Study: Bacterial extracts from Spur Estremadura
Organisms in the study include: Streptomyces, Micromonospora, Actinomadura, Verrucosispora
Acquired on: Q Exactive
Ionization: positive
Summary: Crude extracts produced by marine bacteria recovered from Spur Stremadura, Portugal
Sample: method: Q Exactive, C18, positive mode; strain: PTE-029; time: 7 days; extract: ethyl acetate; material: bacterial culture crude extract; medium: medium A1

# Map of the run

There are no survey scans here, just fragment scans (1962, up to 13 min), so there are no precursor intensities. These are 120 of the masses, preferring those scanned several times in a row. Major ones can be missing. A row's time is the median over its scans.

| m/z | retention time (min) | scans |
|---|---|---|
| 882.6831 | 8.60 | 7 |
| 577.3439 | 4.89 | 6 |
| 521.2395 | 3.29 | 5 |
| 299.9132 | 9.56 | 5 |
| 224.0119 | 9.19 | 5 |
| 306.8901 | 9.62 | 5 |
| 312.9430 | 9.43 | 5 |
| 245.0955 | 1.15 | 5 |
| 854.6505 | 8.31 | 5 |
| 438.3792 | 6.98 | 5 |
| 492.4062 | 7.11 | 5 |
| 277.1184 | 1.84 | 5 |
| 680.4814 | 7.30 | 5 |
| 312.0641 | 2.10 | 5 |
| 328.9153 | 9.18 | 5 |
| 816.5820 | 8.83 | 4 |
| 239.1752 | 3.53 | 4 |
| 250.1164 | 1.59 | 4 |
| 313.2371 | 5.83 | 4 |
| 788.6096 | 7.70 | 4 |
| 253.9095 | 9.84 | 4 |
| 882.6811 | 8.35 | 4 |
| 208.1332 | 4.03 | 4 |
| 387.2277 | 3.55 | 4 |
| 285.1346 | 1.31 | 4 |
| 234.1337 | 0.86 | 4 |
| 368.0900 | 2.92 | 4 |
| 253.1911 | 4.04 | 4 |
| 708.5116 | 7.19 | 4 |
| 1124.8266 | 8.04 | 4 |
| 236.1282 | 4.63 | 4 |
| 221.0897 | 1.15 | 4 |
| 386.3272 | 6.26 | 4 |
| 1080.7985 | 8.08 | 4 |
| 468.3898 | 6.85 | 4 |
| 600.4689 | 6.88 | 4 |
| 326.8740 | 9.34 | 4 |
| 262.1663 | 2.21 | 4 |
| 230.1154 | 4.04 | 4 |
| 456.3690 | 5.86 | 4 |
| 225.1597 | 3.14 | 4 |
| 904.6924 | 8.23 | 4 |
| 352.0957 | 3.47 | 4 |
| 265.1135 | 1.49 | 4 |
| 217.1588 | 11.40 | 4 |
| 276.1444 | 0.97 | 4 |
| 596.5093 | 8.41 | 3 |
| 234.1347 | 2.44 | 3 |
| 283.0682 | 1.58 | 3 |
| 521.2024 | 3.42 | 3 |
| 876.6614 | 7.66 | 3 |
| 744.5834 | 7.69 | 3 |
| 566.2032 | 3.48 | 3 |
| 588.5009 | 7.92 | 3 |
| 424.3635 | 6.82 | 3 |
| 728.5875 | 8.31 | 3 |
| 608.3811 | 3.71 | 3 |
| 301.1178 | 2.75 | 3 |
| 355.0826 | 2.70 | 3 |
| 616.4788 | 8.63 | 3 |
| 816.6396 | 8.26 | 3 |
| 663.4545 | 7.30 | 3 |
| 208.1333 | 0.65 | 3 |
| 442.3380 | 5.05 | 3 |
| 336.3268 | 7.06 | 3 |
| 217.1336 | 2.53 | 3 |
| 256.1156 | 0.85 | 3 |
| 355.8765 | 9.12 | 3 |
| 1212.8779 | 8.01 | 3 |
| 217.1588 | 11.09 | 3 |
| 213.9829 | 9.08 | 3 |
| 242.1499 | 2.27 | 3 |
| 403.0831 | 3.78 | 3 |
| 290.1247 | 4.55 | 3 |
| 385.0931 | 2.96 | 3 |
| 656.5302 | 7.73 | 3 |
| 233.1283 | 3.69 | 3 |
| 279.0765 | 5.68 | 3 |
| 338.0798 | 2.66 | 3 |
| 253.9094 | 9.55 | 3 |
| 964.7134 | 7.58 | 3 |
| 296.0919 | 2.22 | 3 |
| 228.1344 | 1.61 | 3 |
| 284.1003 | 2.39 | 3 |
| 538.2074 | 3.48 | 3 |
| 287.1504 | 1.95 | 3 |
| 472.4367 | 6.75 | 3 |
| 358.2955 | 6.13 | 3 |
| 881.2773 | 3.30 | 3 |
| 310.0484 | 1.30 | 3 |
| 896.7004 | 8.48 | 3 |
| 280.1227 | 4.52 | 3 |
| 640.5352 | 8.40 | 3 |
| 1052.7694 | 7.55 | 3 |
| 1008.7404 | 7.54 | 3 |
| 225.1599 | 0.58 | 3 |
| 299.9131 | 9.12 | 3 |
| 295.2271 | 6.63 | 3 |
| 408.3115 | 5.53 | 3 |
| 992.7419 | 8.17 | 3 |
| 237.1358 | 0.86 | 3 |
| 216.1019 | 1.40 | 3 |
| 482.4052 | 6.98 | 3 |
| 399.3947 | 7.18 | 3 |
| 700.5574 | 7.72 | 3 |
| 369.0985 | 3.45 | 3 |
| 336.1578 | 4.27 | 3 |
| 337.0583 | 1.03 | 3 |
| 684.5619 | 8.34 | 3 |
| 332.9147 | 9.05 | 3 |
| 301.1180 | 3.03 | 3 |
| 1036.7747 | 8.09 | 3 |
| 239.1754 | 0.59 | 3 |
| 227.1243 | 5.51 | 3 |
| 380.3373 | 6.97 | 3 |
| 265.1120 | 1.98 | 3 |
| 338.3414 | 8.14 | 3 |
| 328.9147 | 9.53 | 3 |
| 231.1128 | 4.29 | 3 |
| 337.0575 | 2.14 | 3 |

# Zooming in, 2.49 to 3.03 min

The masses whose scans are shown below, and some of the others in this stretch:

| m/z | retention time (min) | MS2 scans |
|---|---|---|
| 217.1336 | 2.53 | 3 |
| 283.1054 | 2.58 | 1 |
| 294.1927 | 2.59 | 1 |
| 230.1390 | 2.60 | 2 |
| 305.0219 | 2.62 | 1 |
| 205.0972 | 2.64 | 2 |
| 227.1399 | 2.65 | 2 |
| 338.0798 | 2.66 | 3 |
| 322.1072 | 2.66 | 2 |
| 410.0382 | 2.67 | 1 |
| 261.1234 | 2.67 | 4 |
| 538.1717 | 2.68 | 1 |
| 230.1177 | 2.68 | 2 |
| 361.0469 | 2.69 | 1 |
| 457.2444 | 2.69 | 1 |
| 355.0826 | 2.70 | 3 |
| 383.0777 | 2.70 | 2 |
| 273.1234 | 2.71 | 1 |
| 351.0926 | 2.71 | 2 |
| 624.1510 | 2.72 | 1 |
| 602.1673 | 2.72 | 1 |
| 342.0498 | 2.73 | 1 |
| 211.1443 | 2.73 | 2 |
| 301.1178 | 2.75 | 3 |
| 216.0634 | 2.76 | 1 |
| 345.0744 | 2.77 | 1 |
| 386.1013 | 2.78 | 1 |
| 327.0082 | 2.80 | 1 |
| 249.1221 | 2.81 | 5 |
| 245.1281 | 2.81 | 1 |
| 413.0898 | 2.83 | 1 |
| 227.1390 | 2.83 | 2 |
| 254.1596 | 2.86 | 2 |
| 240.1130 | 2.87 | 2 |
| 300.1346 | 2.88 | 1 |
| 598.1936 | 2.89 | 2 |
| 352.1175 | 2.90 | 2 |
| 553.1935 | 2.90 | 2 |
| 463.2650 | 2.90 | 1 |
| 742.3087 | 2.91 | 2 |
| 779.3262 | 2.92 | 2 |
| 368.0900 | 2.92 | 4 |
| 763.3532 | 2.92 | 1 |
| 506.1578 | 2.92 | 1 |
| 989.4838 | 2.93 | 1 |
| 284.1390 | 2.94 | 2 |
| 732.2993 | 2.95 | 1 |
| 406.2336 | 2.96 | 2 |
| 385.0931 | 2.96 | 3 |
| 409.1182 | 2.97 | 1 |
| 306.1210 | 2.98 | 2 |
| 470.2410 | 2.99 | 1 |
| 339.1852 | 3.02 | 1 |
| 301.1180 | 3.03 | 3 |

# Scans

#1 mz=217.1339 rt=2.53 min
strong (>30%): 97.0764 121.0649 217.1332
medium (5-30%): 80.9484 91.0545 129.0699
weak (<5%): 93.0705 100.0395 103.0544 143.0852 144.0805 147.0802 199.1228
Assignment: Ion formula C13H17N2O+; adduct and structure open.
Annotated peaks: 91.0545 C7H7+ | 93.0705 C7H9+ | 97.0764 C5H9N2+ | 103.0544 C8H7+ | 121.0649 C8H9O+ (C5H8N2 lost) | 129.0699 C10H9+ (C3H8N2O lost) | 143.0852 C11H11+ (C2H6N2O lost) | 144.0805 C10H10N+ (C3H7NO lost) | 147.0802 C10H11O+ (C3H6N2 lost) | 199.1228 C13H15N2+ (H2O lost) | 217.1332 C13H17N2O+ (precursor)

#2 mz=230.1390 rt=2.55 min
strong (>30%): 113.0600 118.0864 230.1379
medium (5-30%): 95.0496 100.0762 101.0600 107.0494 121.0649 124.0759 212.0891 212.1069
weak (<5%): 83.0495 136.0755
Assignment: Ion formula C11H20NO4+; adduct and structure open.
Annotated peaks: 83.0495 C5H7O+ | 95.0496 C6H7O+ | 100.0762 C5H10NO+ | 101.0600 C5H9O2+ | 107.0494 C7H7O+ | 113.0600 C6H9O2+ | 118.0864 C5H12NO2+ | 121.0649 C8H9O+ | 124.0759 C7H10NO+ | 136.0755 C8H10NO+ | 230.1379 C11H20NO4+ (precursor)

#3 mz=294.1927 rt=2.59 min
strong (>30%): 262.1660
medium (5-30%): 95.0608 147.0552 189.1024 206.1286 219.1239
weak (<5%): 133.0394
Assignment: Losses from the precursor: CH4O to 262.1660. Candidate ion formulas, none certain: C14H24N5O2+, score 0.60. If right, neutral C14H23N5O2, [M+H]+. Assuming C14H24N5O2+: fragment formulas: 262.1660 C13H20N5O+, 219.1239 C11H15N4O+, 206.1286 C11H16N3O+, 189.1024 C11H13N2O+, 147.0552 C8H7N2O+, 133.0394 C7H5N2O+, 95.0608 C5H7N2+. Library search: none.

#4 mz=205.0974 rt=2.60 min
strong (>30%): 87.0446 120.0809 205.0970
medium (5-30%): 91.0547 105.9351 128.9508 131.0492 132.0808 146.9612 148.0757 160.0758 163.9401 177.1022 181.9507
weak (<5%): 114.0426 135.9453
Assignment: Tentatively O=C1CNC(=O)C(Cc2ccccc2)N1 or a related isomer (C11H12N2O2, [M+H]+). Class: Carboxylic acids and derivatives.
Annotated peaks: 87.0446 C4H7O2+ | 91.0547 C7H7+ | 120.0809 C8H10N+ (C3H3NO2 lost) | 131.0492 C9H7O+ (C2H6N2O lost) | 132.0808 C9H10N+ (C2H3NO2 lost) | 148.0757 C9H10NO+ (C2H3NO lost) | 160.0758 C10H10NO+ (CH3NO lost) | 177.1022 C10H13N2O+ (CO lost) | 205.0970 C11H13N2O2+ (precursor)

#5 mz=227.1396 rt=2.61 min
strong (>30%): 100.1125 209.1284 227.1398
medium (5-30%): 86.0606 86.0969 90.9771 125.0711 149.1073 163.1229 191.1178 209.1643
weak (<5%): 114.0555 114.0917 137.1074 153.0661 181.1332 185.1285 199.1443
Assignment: Likely formula C11H18N2O3 ([M+H]+, ion C11H19N2O3+). Class: Carboxylic acids and derivatives.
Annotated peaks: 86.0606 C4H8NO+ | 86.0969 C5H12N+ | 100.1125 C6H14N+ | 114.0555 C5H8NO2+ | 114.0917 C6H12NO+ | 125.0711 C6H9N2O+ | 137.1074 C8H13N2+ (C3H6O3 lost) | 149.1073 C9H13N2+ (C2H6O3 lost) | 153.0661 C7H9N2O2+ (C4H10O lost) | 163.1229 C10H15N2+ (CH2O2 + H2O lost) | 181.1332 C10H17N2O+ (CH2O2 lost) | 185.1285 C9H17N2O2+ (C2H2O lost) | 191.1178 C11H15N2O+ (2 H2O lost) | 199.1443 C10H19N2O2+ (CO lost) | 209.1284 C11H17N2O2+ (H2O lost) | 227.1398 C11H19N2O3+ (precursor)

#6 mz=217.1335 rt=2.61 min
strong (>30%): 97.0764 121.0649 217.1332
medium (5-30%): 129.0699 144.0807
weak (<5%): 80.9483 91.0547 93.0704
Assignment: Ion formula C13H17N2O+; adduct and structure open.
Annotated peaks: 91.0547 C7H7+ | 93.0704 C7H9+ | 97.0764 C5H9N2+ | 121.0649 C8H9O+ (C5H8N2 lost) | 129.0699 C10H9+ (C3H8N2O lost) | 144.0807 C10H10N+ (C3H7NO lost) | 217.1332 C13H17N2O+ (precursor)

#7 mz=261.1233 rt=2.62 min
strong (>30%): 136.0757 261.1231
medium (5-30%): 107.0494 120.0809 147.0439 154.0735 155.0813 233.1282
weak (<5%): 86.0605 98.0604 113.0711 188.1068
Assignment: [M+H]+ of C14H16N2O3. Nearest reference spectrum cyclo(tyrosyl-prolyl), O=C1C(Cc2ccc(O)cc2)N=C(O)C2CCCN12; the fit is partial, so an isomer is as likely.
Annotated peaks: 98.0604 C5H8NO+ | 107.0494 C7H7O+ | 113.0711 C5H9N2O+ | 136.0757 C8H10NO+ | 147.0439 C9H7O2+ | 154.0735 C7H10N2O2+• | 155.0813 C7H11N2O2+ | 188.1068 C12H14NO+ (C2H3NO2 lost) | 233.1282 C13H17N2O2+ (CO lost) | 261.1231 C14H17N2O3+ (precursor)

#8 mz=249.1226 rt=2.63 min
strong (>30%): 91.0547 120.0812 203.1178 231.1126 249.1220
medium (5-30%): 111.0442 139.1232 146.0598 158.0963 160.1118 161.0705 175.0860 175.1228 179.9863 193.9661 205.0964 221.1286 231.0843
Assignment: Likely formula C11H18N2O3 ([M+Na]+, ion C11H18N2NaO3+). This ion alone may not settle the call.
Annotated peaks: 91.0547 C7H7+ | 111.0442 C6H7O2+ | 120.0812 C8H10N+ | 139.1232 C8H15N2+ | 146.0598 C9H8NO+ | 158.0963 C11H12N+ | 160.1118 C11H14N+ | 161.0705 C9H9N2O+ | 175.0860 C10H11N2O+ | 175.1228 C11H15N2+ | 249.1220 C11H18N2NaO3+ (precursor)

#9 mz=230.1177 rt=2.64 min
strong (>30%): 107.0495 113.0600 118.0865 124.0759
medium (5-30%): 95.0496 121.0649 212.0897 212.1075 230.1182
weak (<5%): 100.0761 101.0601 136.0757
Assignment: Ion formula C14H16NO2+; adduct and structure open.
Annotated peaks: 95.0496 C6H7O+ | 100.0761 C5H10NO+ | 101.0601 C5H9O2+ | 107.0495 C7H7O+ | 113.0600 C6H9O2+ | 121.0649 C8H9O+ | 124.0759 C7H10NO+ | 136.0757 C8H10NO+ (C6H6O lost) | 212.1075 C14H14NO+ (H2O lost) | 230.1182 C14H16NO2+ (precursor)

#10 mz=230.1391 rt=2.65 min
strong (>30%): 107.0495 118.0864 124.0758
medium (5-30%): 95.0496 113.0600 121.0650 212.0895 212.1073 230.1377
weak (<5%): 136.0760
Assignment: Ion formula C11H20NO4+; adduct and structure open.
Annotated peaks: 95.0496 C6H7O+ | 107.0495 C7H7O+ | 113.0600 C6H9O2+ | 118.0864 C5H12NO2+ | 121.0650 C8H9O+ | 124.0758 C7H10NO+ | 136.0760 C8H10NO+ | 230.1377 C11H20NO4+ (precursor)

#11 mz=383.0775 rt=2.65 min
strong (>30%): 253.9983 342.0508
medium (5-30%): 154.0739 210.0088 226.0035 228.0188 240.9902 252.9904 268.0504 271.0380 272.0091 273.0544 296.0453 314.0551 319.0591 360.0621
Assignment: Probably not a sample metabolite as such: iron adduct ion, FeC14H21N3O6+.

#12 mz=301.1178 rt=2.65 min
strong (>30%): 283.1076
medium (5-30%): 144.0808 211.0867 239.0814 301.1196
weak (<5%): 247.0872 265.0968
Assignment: Tentatively 3,4,5-trihydroxy-1-(9H-pyrido[3,4-b]indol-1-yl)pentan-1-one, O=C(CC(O)C(O)CO)c1nccc2c1[nH]c1ccccc12 (C16H16N2O4, [M+H]+). Class: Harmala alkaloids.
Annotated peaks: 144.0808 C10H10N+ | 211.0867 C13H11N2O+ (C3H6O3 lost) | 239.0814 C14H11N2O2+ (C2H6O2 lost) | 247.0872 C16H11N2O+ (3 H2O lost) | 265.0968 C16H13N2O2+ (2 H2O lost) | 283.1076 C16H15N2O3+ (H2O lost) | 301.1196 C16H17N2O4+ (precursor)
Ranked candidates for C16H16N2O4 [M+H]+: 3,4,5-trihydroxy-1-(9H-pyrido[3,4-b]indol-1-yl)pentan-1-one, O=C(CC(O)C(O)CO)c1nccc2c1[nH]c1ccccc12: 63% | 3,4,5-trihydroxy-2-(9H-pyrido[3,4-b]indol-1-yl)pentanal, O=CC(c1nccc2c1[nH]c1ccccc12)C(O)C(O)CO: 3% | none of these: 34%

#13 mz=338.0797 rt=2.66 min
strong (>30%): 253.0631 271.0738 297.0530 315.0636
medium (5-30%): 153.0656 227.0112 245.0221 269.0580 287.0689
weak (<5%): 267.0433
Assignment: Probably not a sample metabolite as such: iron adduct ion, FeC13H20N3O4+. This scan alone may not settle the call.

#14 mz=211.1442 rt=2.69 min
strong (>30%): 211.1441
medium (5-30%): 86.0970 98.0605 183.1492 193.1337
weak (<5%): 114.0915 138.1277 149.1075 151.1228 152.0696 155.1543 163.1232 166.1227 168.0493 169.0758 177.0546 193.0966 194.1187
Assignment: Likely formula C11H18N2O2 ([M+H]+, ion C11H19N2O2+).
Annotated peaks: 86.0970 C5H12N+ | 98.0605 C5H8NO+ | 114.0915 C6H12NO+ (C5H7NO lost) | 138.1277 C9H16N+ (C2H3NO2 lost) | 149.1075 C9H13N2+ (C2H6O2 lost) | 151.1228 C9H15N2+ (C2H4O2 lost) | 155.1543 C9H19N2+ (C2O2 lost) | 163.1232 C10H15N2+ (CH4O2 lost) | 166.1227 C10H16NO+ (CH3NO lost) | 183.1492 C10H19N2O+ (CO lost) | 193.1337 C11H17N2O+ (H2O lost) | 194.1187 C11H16NO2+ (NH3 lost) | 211.1441 C11H19N2O2+ (precursor)

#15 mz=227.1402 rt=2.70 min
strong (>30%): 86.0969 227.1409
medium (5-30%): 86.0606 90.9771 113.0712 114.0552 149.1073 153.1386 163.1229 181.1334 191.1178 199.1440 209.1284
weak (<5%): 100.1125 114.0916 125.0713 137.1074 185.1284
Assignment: Candidate ion formulas, none certain: C11H19N2O3+, score 0.85. If right, neutral C11H18N2O3, [M+H]+. Assuming C11H19N2O3+: fragments: 209.1284 C11H17N2O2+, 199.1440 C10H19N2O2+, 191.1178 C11H15N2O+, 185.1284 C9H17N2O2+, 181.1334 C10H17N2O+, 163.1229 C10H15N2+, 153.1386 C9H17N2+, 149.1073 C9H13N2+, 137.1074 C8H13N2+, 125.0713 C6H9N2O+, 114.0916 C6H12NO+, 114.0552 C5H8NO2+, 113.0712 C5H9N2O+, 100.1125 C6H14N+, 86.0969 C5H12N+, 86.0606 C4H8NO+. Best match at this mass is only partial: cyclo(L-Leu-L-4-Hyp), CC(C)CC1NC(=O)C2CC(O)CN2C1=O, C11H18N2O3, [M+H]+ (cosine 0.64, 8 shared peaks).

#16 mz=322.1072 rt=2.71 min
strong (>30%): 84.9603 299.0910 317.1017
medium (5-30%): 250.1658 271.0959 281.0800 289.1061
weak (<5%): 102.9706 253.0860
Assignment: Probably not a sample metabolite as such: calcium adduct ion, CaC13H20N3O4+.

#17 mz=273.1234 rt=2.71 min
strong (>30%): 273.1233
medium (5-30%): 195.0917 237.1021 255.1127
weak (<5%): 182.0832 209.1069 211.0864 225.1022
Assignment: Likely formula C15H16N2O3 ([M+H]+, ion C15H17N2O3+). Class: Harmala alkaloids.
Annotated peaks: 195.0917 C13H11N2+ (C2H6O3 lost) | 209.1069 C14H13N2+ (CH2O2 + H2O lost) | 211.0864 C13H11N2O+ (C2H6O2 lost) | 225.1022 C14H13N2O+ (CH4O2 lost) | 237.1021 C15H13N2O+ (2 H2O lost) | 255.1127 C15H15N2O2+ (H2O lost) | 273.1233 C15H17N2O3+ (precursor)
Ranked candidates for C15H16N2O3 [M+H]+: OCC(O)C(O)Cc1nccc2c1[nH]c1ccccc12 (in silico): 19% | 4-(9H-Pyrido[3,4-b]indol-1-yl)-1,2,4-butanetriol, OCC(O)CC(O)c1nccc2c1[nH]c1ccccc12: 4% | none of these: 77%

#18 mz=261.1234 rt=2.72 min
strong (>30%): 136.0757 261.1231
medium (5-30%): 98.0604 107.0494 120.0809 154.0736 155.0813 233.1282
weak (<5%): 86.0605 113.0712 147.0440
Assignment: Formula C14H16N2O3, ion [M+H]+. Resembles cyclo(tyrosyl-prolyl) (C1CCN2C(=O)C(Cc3ccc(O)cc3)N=C(O)C12) but not peak for peak; possibly an isomer.
Annotated peaks: 98.0604 C5H8NO+ | 107.0494 C7H7O+ | 113.0712 C5H9N2O+ | 136.0757 C8H10NO+ | 147.0440 C9H7O2+ | 155.0813 C7H11N2O2+ | 233.1282 C13H17N2O2+ (CO lost) | 261.1231 C14H17N2O3+ (precursor)

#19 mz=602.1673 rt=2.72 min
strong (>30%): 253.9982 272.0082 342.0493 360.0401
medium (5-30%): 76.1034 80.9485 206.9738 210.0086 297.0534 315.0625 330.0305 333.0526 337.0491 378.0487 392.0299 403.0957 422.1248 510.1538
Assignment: Candidate ion formulas, none certain: C27H33NNaO11S+, score 0.28. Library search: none.

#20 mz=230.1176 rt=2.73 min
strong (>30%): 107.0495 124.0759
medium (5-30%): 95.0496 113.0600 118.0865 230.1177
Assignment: Ion formula C14H16NO2+; adduct and structure open.
Annotated peaks: 95.0496 C6H7O+ | 107.0495 C7H7O+ | 113.0600 C6H9O2+ | 124.0759 C7H10NO+ | 230.1177 C14H16NO2+ (precursor)

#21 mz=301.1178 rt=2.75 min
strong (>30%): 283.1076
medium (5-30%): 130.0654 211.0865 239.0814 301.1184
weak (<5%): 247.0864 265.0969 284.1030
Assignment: Tentatively 3,4,5-trihydroxy-1-(9H-pyrido[3,4-b]indol-1-yl)pentan-1-one, O=C(CC(O)C(O)CO)c1nccc2c1[nH]c1ccccc12 (C16H16N2O4, [M+H]+). Class: Harmala alkaloids.
Annotated peaks: 130.0654 C9H8N+ | 211.0865 C13H11N2O+ (C3H6O3 lost) | 239.0814 C14H11N2O2+ (C2H6O2 lost) | 247.0864 C16H11N2O+ (3 H2O lost) | 265.0969 C16H13N2O2+ (2 H2O lost) | 283.1076 C16H15N2O3+ (H2O lost) | 301.1184 C16H17N2O4+ (precursor)
Ranked candidates for C16H16N2O4 [M+H]+: 3,4,5-trihydroxy-1-(9H-pyrido[3,4-b]indol-1-yl)pentan-1-one, O=C(CC(O)C(O)CO)c1nccc2c1[nH]c1ccccc12: 63% | 3,4,5-trihydroxy-2-(9H-pyrido[3,4-b]indol-1-yl)pentanal, O=CC(c1nccc2c1[nH]c1ccccc12)C(O)C(O)CO: 3% | none of these: 34%

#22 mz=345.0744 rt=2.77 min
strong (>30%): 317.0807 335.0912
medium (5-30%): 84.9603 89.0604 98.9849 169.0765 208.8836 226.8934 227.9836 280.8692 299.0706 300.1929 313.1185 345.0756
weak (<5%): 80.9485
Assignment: Reads as inorganic or metal-containing ion. This scan alone may not settle the call.

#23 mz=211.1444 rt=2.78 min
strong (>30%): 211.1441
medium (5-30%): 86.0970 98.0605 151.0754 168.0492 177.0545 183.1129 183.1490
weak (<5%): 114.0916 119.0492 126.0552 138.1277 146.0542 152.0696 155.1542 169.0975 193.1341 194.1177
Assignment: Likely formula C11H18N2O2 ([M+H]+, ion C11H19N2O2+).
Annotated peaks: 86.0970 C5H12N+ | 98.0605 C5H8NO+ | 114.0916 C6H12NO+ (C5H7NO lost) | 119.0492 C8H7O+ | 126.0552 C6H8NO2+ (C5H11N lost) | 138.1277 C9H16N+ (C2H3NO2 lost) | 151.0754 C9H11O2+ (C2H8N2 lost) | 155.1542 C9H19N2+ (C2O2 lost) | 169.0975 C8H13N2O2+ (C3H6 lost) | 183.1129 C9H15N2O2+ (C2H4 lost) | 183.1490 C10H19N2O+ (CO lost) | 193.1341 C11H17N2O+ (H2O lost) | 194.1177 C11H16NO2+ (NH3 lost) | 211.1441 C11H19N2O2+ (precursor)
Ranked candidates for C11H18N2O2 [M+H]+: Cyclo(proline-leucine), CC(C)CC1NC(=O)C2CCCN2C1=O: 46% | none of these: 54%

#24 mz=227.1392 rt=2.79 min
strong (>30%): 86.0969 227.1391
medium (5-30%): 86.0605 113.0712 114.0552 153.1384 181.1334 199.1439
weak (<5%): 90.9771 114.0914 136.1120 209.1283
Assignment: Ion formula C11H19N2O3+; adduct and structure open. Class: Carboxylic acids and derivatives.
Annotated peaks: 86.0605 C4H8NO+ | 86.0969 C5H12N+ | 113.0712 C5H9N2O+ | 114.0552 C5H8NO2+ | 114.0914 C6H12NO+ | 136.1120 C9H14N+ (C2H5NO3 lost) | 153.1384 C9H17N2+ (C2H2O3 lost) | 181.1334 C10H17N2O+ (CH2O2 lost) | 199.1439 C10H19N2O2+ (CO lost) | 209.1283 C11H17N2O2+ (H2O lost) | 227.1391 C11H19N2O3+ (precursor)

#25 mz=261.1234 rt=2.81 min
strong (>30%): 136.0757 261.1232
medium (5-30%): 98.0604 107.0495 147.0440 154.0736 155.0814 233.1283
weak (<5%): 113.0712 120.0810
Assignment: Level 2: cyclo(tyrosyl-prolyl) | C14H16N2O3 | [M+H]+ | O=C1C(Cc2ccc(O)cc2)N=C(O)C2CCCN12. (Organic acids and derivatives / Carboxylic acids and derivatives).
Annotated peaks: 98.0604 C5H8NO+ | 107.0495 C7H7O+ hydroxybenzyl | 113.0712 C5H9N2O+ | 136.0757 C8H10NO+ tyrosine immonium | 147.0440 C9H7O2+ | 155.0814 C7H11N2O2+ | 233.1283 C13H17N2O2+ (CO lost) | 261.1232 C14H17N2O3+ (precursor)

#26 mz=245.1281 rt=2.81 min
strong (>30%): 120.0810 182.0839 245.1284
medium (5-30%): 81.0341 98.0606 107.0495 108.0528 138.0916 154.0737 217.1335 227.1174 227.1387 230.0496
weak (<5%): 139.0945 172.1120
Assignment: Ion formula C14H17N2O2+; adduct and structure open.
Annotated peaks: 81.0341 C5H5O+ | 98.0606 C5H8NO+ | 107.0495 C7H7O+ | 120.0810 C8H10N+ | 138.0916 C8H12NO+ | 172.1120 C12H14N+ (C2H3NO2 lost) | 182.0839 C12H10N2+• | 217.1335 C13H17N2O+ (CO lost) | 227.1174 C14H15N2O+ (H2O lost) | 245.1284 C14H17N2O2+ (precursor)

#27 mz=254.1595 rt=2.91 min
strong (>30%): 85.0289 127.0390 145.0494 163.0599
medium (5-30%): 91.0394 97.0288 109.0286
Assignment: Likely formula C10H20O6 ([M+NH4]+, ion C10H24NO6+). Some main peaks are unassigned, so the spectrum may be mixed.

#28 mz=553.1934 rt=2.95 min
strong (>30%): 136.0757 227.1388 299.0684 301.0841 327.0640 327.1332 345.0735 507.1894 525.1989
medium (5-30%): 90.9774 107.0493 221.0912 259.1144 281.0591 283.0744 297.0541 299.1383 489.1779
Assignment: Losses from the precursor: CO to 525.1989, CH2O2 to 507.1894. Small ions: 107.0493 C7H7O+. Candidate ion formulas, none certain: C27H29N4O9+, score 0.11. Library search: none.

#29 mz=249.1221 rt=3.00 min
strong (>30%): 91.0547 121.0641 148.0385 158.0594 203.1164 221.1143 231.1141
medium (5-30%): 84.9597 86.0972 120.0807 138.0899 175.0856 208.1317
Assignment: Likely formula C11H18N2O3 ([M+Na]+, ion C11H18N2NaO3+). This ion alone may not settle the call.
Annotated peaks: 86.0972 C5H12N+ | 91.0547 C7H7+ | 120.0807 C8H10N+ | 121.0641 C8H9O+ | 138.0899 C6H13NNaO+ | 148.0385 C8H6NO2+ | 158.0594 C10H8NO+ | 203.1164 C10H16N2NaO+ (CH2O2 lost)

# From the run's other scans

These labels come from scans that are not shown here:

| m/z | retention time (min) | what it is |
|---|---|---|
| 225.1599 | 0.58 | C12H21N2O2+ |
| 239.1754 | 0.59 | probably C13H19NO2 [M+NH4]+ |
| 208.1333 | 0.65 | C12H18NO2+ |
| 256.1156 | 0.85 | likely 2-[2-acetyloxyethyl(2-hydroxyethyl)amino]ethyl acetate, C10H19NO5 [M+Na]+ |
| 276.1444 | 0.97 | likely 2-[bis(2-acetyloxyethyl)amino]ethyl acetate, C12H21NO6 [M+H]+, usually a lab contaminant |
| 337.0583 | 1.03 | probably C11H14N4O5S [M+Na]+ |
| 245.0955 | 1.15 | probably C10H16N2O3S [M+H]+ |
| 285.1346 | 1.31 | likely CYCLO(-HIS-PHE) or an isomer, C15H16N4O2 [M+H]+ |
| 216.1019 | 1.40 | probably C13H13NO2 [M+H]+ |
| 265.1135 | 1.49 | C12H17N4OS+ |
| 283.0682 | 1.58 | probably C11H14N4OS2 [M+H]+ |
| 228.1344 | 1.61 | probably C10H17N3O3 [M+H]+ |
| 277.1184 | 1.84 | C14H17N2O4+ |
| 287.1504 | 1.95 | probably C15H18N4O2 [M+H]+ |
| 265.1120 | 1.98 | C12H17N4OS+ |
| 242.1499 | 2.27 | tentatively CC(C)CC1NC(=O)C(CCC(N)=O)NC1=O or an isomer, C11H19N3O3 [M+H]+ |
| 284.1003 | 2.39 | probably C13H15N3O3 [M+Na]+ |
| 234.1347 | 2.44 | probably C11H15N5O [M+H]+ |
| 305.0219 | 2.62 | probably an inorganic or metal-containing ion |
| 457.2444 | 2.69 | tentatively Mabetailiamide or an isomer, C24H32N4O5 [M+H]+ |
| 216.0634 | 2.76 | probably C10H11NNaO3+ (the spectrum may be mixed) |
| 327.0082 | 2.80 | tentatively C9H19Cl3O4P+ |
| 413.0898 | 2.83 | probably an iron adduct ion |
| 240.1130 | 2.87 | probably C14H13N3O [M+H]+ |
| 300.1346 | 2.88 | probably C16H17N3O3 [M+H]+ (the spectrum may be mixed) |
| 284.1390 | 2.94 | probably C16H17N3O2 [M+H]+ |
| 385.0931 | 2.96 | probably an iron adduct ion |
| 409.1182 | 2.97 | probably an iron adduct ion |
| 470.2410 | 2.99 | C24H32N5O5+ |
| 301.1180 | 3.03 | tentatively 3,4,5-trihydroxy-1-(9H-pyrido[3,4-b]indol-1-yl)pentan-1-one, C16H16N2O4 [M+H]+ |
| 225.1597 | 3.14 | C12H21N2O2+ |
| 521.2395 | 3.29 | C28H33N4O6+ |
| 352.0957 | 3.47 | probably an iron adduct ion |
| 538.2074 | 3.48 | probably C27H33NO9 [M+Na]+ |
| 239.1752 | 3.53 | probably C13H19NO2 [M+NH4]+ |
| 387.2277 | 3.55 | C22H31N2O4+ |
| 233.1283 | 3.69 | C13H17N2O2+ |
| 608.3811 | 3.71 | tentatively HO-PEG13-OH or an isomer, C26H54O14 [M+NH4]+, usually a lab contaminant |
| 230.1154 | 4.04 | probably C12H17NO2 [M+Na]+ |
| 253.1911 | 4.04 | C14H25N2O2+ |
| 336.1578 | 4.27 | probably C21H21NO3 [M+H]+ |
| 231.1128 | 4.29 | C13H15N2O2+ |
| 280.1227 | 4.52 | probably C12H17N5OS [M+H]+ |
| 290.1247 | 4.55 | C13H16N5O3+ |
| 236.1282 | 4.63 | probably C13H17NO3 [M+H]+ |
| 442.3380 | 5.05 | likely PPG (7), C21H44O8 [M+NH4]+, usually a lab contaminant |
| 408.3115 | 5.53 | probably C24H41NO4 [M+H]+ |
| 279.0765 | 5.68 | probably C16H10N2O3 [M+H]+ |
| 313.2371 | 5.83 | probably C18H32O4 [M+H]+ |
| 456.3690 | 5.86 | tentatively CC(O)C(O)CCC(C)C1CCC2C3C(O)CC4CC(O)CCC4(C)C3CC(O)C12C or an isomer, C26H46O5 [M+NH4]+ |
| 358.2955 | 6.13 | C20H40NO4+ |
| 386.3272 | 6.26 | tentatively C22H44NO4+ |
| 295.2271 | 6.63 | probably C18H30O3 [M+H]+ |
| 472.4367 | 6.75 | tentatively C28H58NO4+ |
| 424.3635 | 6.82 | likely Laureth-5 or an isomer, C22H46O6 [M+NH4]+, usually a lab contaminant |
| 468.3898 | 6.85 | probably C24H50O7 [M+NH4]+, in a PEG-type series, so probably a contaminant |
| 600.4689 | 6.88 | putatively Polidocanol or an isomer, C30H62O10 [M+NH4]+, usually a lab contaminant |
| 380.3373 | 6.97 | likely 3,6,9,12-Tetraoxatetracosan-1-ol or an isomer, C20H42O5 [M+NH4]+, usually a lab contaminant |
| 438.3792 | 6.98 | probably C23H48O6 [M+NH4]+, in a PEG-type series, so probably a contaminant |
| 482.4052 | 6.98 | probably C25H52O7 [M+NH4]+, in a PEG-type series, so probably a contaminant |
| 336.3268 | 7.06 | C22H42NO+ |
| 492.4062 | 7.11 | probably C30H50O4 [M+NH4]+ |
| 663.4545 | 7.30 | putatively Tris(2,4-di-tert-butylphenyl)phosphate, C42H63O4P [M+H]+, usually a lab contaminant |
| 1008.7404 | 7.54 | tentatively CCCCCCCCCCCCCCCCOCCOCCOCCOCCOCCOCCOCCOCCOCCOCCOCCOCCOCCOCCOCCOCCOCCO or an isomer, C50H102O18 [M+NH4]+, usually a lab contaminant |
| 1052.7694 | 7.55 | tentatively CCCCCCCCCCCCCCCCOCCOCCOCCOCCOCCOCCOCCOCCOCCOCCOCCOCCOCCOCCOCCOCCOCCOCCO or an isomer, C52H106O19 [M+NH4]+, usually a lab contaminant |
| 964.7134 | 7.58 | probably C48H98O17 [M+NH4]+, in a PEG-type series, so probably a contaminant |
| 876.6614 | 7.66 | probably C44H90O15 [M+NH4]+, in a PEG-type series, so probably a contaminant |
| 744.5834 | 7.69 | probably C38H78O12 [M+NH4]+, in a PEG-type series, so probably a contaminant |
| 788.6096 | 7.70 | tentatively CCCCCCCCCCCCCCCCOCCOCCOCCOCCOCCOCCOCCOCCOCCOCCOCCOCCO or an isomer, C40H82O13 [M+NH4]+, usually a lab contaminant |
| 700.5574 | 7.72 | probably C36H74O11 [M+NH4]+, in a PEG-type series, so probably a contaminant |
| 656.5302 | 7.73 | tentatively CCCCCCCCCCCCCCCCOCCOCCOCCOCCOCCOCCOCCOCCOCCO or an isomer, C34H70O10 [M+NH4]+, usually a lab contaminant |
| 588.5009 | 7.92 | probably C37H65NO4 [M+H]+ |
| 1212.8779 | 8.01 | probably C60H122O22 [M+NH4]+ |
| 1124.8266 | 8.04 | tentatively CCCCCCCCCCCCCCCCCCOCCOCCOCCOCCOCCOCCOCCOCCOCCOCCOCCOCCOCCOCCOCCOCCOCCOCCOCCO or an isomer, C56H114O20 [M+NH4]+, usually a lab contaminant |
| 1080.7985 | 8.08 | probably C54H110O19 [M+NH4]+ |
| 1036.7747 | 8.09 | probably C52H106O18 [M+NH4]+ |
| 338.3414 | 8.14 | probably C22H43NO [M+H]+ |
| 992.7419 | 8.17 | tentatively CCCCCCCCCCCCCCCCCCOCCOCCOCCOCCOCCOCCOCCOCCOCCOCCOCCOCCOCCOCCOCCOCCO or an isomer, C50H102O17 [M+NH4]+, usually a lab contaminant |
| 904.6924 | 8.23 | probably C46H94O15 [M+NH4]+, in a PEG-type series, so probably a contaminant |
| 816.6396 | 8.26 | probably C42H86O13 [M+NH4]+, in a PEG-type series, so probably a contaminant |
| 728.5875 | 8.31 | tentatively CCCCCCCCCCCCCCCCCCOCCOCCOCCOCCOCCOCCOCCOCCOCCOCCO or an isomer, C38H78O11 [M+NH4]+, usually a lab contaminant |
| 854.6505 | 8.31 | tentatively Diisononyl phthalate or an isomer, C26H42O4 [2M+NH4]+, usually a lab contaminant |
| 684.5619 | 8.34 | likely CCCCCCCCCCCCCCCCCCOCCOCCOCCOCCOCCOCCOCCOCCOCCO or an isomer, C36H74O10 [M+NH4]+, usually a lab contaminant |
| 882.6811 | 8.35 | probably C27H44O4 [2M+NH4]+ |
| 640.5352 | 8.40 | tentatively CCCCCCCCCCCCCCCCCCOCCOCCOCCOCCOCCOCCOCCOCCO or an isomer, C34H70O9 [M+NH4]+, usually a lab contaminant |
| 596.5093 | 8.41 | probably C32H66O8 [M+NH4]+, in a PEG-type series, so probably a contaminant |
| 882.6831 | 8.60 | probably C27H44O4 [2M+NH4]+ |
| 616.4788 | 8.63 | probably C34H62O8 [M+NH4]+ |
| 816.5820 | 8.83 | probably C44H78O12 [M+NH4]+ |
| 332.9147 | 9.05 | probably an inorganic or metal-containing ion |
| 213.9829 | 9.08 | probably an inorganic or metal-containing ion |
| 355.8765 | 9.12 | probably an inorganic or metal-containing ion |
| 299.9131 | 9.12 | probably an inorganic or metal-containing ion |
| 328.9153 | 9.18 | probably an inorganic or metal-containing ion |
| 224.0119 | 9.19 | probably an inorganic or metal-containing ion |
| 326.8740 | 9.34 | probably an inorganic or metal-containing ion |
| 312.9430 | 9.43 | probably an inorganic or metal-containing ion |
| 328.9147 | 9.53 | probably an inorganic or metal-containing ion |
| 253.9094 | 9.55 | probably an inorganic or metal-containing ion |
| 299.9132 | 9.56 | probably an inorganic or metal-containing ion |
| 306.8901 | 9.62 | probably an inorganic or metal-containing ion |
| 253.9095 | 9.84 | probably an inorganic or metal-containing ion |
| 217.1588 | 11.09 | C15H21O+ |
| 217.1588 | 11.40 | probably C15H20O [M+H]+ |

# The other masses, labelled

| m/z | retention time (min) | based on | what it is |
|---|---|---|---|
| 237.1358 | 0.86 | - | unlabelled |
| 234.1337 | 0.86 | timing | probably [M+H]+ of the molecule that gives 256.1156 (C10H19NO5) |
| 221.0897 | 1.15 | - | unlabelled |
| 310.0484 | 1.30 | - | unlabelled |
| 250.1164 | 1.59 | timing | probably [M+Na]+ of the molecule that gives 228.1344 (C10H17N3O3) |
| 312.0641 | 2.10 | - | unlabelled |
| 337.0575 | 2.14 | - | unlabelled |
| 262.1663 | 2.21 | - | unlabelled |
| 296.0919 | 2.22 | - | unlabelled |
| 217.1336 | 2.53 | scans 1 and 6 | C13H17N2O+ |
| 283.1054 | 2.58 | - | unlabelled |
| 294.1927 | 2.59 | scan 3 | unlabelled |
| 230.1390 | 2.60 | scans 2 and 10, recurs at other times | C11H20NO4+ (perhaps background, or a peak's tail) |
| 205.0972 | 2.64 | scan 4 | tentatively O=C1CNC(=O)C(Cc2ccccc2)N1 or an isomer, C11H12N2O2 [M+H]+ |
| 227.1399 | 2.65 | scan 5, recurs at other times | probably C11H18N2O3 [M+H]+ (perhaps background, or a peak's tail) |
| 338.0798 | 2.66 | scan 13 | probably an iron adduct ion |
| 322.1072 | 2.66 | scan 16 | probably a calcium adduct ion |
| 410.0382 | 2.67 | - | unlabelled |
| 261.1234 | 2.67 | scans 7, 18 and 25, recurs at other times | putatively cyclo(tyrosyl-prolyl), C14H16N2O3 [M+H]+ (perhaps background, or a peak's tail) |
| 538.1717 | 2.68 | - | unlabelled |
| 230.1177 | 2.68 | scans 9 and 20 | C14H16NO2+ |
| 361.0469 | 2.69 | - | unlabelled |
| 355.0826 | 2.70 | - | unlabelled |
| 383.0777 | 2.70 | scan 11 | probably an iron adduct ion |
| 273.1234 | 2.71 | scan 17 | probably C15H16N2O3 [M+H]+ |
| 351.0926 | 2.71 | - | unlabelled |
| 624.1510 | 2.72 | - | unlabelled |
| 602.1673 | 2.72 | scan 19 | unlabelled |
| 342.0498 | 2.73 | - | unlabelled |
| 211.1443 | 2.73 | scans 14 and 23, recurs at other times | probably C11H18N2O2 [M+H]+ (perhaps background, or a peak's tail) |
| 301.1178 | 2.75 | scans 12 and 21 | tentatively 3,4,5-trihydroxy-1-(9H-pyrido[3,4-b]indol-1-yl)pentan-1-one, C16H16N2O4 [M+H]+ |
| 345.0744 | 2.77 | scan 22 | probably an inorganic or metal-containing ion |
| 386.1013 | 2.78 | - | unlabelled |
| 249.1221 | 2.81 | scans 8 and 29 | probably C11H18N2O3 [M+Na]+ |
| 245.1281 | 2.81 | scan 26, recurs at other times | C14H17N2O2+ (perhaps background, or a peak's tail) |
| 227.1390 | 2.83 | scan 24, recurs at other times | C11H19N2O3+ (perhaps background, or a peak's tail) |
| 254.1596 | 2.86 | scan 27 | probably C10H20O6 [M+NH4]+ (the spectrum may be mixed) |
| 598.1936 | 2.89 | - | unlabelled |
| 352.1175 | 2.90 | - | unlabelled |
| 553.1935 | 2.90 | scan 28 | unlabelled |
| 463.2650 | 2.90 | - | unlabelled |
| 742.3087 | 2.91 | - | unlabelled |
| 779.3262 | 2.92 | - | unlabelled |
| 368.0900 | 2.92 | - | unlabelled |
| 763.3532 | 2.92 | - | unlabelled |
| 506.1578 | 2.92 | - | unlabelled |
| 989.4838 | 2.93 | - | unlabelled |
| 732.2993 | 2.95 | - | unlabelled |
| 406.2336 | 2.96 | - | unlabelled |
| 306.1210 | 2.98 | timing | probably [M+Na]+ of the molecule that gives 284.1390 (C16H17N3O2) |
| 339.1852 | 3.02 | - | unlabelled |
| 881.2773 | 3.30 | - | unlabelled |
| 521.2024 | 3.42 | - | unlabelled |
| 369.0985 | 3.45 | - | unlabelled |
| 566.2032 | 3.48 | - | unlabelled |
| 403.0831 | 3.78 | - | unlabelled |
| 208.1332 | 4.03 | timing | probably [M+H]+ of the molecule that gives 230.1154 (C12H17NO2) |
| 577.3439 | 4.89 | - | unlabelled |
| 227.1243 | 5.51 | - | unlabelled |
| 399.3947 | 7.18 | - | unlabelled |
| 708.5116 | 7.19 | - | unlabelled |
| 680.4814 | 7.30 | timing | probably [M+NH4]+ of the molecule that gives 663.4545 (putatively Tris(2,4-di-tert-butylphenyl)phosphate), usually a lab contaminant |
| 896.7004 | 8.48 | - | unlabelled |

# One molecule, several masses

- At 0.85 min, 2 masses probably come from one molecule, likely 2-[2-acetyloxyethyl(2-hydroxyethyl)amino]ethyl acetate (C10H19NO5): 256.1156 [M+Na]+ and 234.1337 [M+H]+.
- At 1.61 min, 2 masses probably come from one molecule, C10H17N3O3: 228.1344 [M+H]+ and 250.1164 [M+Na]+.
- At 2.94 min, 2 masses probably come from one molecule, C16H17N3O2: 284.1390 [M+H]+ and 306.1210 [M+Na]+.
- At 4.04 min, 2 masses probably come from one molecule, C12H17NO2: 230.1154 [M+Na]+ and 208.1332 [M+H]+.
- At 7.30 min, 2 masses probably come from one molecule, putatively Tris(2,4-di-tert-butylphenyl)phosphate (C42H63O4P), usually a lab contaminant: 663.4545 [M+H]+ and 680.4814 [M+NH4]+.